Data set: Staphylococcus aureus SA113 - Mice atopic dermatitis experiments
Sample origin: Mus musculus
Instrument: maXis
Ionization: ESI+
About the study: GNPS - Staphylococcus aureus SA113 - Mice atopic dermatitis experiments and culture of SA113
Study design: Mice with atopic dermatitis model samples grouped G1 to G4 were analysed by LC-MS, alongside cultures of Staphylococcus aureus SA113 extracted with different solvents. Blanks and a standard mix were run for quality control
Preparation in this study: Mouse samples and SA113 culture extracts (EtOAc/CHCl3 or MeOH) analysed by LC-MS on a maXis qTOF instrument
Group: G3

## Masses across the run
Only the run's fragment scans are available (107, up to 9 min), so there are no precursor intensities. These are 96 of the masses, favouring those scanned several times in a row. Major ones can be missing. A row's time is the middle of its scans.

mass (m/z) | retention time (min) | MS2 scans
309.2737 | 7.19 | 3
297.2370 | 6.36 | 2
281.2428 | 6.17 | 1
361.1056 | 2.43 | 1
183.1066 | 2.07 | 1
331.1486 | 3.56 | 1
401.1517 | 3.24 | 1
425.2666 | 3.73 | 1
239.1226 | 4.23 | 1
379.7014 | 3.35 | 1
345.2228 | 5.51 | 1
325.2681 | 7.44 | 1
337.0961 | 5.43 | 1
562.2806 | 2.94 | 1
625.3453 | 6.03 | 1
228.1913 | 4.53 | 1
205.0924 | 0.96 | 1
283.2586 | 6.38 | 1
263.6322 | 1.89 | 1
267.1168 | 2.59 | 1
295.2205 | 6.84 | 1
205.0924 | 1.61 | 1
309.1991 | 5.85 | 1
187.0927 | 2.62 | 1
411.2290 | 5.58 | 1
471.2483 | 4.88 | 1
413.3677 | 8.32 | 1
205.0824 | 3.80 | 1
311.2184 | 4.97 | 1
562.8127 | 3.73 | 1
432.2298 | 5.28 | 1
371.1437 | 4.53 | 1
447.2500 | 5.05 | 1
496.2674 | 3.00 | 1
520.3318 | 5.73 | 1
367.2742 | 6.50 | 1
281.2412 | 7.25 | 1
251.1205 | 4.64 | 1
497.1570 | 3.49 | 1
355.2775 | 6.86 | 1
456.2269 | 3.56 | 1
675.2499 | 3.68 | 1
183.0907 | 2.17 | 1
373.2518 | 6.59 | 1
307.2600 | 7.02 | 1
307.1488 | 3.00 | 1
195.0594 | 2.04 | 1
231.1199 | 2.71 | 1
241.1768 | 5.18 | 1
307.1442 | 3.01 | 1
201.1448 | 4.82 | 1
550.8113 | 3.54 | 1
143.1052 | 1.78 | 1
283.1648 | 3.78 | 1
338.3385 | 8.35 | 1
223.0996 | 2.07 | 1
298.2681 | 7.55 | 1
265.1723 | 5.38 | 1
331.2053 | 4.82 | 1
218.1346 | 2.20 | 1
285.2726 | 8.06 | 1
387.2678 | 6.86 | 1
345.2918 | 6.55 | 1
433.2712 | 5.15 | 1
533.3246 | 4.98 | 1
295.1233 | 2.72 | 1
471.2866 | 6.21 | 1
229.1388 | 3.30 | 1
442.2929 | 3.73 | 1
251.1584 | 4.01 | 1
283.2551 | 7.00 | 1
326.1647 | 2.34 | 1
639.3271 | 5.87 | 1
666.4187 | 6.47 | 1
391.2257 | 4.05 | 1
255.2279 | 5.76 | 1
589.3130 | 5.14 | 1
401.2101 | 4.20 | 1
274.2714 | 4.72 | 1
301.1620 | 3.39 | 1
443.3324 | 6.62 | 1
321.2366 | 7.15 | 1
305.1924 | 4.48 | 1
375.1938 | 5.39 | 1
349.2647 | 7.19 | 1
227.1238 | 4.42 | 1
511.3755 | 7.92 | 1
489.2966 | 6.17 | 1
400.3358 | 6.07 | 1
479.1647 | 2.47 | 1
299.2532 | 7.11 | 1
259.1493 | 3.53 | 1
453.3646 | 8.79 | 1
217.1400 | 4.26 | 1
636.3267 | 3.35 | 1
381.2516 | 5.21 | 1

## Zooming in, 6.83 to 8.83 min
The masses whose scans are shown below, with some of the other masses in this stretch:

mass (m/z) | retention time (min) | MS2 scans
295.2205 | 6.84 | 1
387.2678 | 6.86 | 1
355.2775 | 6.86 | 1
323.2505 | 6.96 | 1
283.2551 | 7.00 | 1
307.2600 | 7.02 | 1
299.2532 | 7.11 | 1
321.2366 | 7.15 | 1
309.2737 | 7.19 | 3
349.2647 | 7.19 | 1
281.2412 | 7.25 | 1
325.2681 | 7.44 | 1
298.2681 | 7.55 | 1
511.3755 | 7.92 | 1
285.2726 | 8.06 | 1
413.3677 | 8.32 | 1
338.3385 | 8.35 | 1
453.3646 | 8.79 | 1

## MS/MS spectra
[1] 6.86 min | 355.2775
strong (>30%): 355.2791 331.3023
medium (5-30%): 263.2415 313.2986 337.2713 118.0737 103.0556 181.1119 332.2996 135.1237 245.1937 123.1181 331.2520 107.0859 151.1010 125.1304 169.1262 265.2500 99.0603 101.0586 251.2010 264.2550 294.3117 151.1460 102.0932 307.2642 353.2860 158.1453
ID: Neutral losses: H2O to 337.2713. By mass alone: 123.1181 C9H15+, 107.0859 C8H11+, 102.0932 C5H12NO+.

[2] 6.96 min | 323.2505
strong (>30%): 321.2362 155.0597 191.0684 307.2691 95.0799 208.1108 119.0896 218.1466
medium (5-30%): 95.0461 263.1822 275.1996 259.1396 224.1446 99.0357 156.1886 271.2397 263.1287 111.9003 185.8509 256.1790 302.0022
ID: Ion formula C18H36NaO3+; adduct and structure open. This ion alone may not settle the call.

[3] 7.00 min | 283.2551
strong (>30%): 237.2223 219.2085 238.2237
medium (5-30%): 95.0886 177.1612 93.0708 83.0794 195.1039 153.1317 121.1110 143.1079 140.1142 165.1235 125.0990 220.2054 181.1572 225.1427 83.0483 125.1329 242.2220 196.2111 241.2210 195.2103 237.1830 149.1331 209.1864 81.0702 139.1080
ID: Not annotated.

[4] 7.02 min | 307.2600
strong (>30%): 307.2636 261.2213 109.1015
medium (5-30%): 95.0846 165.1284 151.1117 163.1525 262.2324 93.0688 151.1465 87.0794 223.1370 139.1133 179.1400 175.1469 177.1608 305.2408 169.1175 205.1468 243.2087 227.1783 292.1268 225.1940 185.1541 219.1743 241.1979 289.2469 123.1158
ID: Ion formula probably C20H35O2+. Confidence 0.87.
Annotated peaks: 87.0794: C5H11O+; 93.0688: C7H9+; 95.0846: C7H11+; 109.1015: C8H13+; 123.1158: C9H15+; 139.1133: C9H15O+; 151.1117: C10H15O+; 165.1284: C11H17O+; 175.1469: C13H19+; 185.1541: C11H21O2+; 219.1743: C15H23O+ (loss of C5H12O); 227.1783: C17H23+; 241.1979: C18H25+; 261.2213: C18H29O+ (loss of C2H6O); 307.2636: precursor

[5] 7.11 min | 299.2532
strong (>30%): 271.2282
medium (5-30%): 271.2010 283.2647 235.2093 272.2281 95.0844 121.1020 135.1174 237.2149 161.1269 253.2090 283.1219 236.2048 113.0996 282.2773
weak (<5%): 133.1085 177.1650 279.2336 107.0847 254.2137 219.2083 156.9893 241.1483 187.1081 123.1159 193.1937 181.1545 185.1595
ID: Candidate ion formulas, none certain: C18H35O3+ 0.22.

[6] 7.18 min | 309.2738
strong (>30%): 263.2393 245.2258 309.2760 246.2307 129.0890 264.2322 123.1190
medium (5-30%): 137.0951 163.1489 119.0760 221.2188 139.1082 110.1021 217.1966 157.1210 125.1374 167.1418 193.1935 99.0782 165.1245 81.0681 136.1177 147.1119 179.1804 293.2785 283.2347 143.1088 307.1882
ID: A weak lead: FA 18:2 ethyl ester, C20H36O2, [M+H]+. Some main peaks are unassigned, so the spectrum may be mixed.

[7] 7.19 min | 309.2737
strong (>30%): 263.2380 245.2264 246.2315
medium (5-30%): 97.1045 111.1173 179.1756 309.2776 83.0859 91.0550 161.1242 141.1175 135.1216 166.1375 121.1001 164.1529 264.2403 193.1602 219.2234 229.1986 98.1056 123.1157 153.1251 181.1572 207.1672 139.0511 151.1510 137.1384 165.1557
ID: A weak lead: FA 18:2 ethyl ester, C20H36O2, [M+H]+. Confidence 0.56.
Annotated peaks: 83.0859: C6H11+; 91.0550: C7H7+; 111.1173: C8H15+; 121.1001: C9H13+; 123.1157: C9H15+; 193.1602: C13H21O+; 245.2264: C18H29+; 263.2380: C18H31O+ (loss of C2H6O); 309.2776: precursor

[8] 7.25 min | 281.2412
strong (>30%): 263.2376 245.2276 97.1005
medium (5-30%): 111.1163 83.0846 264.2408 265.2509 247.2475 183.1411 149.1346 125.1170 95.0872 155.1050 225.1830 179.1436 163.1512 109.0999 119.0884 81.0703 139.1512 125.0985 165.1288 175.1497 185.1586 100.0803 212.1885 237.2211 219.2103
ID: Neutral losses: C4H8 to 225.1830. By mass alone: 81.0703 C6H9+.

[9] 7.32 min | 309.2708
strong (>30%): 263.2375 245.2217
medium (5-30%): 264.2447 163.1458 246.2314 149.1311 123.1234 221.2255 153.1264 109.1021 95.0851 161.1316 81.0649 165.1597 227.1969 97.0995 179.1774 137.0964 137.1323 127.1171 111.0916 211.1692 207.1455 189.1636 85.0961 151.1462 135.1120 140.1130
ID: By mass alone: 135.1120 C5H15N2O2+, 109.1021 C8H13+.

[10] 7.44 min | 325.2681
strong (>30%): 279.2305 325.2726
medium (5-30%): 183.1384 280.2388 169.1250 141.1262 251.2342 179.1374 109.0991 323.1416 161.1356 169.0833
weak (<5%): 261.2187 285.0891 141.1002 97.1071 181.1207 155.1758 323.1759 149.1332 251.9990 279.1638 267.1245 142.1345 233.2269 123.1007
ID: Neutral losses: C2H6O to 279.2305. Candidate ion formulas, none certain: C20H37O3+ 0.25.

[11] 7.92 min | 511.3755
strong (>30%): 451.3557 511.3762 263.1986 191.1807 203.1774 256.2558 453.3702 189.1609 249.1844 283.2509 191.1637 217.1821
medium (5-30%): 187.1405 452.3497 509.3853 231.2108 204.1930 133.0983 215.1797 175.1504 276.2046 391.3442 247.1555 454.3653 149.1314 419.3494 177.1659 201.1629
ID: Ion formula probably C33H51O4+. Confidence 0.64.
Annotated peaks: 149.1314: C11H17+; 177.1659: C13H21+; 191.1637: C10H23O3+; 191.1807: C14H23+; 201.1629: C15H21+; 215.1797: C16H23+; 217.1821: C12H25O3+; 231.2108: C17H27+; 249.1844: C16H25O2+; 263.1986: C17H27O2+; 419.3494: C27H47O3+ (loss of C6H4O); 451.3557: C31H47O2+ (loss of C2H4O2); 453.3702: C31H49O2+ (loss of C2H2O2); 511.3762: precursor

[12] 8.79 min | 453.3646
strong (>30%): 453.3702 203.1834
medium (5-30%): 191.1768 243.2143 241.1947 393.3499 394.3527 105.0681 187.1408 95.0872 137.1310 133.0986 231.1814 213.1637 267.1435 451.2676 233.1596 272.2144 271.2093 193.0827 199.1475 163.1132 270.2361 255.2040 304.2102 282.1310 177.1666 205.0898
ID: Neutral losses: C2H4O2 to 393.3499. By mass alone: 95.0872 C7H11+.

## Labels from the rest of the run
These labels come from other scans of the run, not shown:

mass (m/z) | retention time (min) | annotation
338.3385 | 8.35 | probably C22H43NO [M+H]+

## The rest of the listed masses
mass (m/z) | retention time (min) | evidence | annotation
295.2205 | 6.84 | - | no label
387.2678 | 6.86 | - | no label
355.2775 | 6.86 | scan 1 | no label
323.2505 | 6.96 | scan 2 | probably C18H36NaO3+
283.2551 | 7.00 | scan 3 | no label
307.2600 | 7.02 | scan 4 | tentatively C20H35O2+
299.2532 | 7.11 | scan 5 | no label
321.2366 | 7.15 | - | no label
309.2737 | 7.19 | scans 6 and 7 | tentatively FA 18:2 ethyl ester, C20H36O2 [M+H]+ (the spectrum may be mixed)
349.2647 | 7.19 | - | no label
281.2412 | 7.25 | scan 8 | no label
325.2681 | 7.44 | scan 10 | no label
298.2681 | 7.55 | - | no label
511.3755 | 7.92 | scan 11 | tentatively C33H51O4+
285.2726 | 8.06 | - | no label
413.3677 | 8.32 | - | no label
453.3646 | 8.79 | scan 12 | no label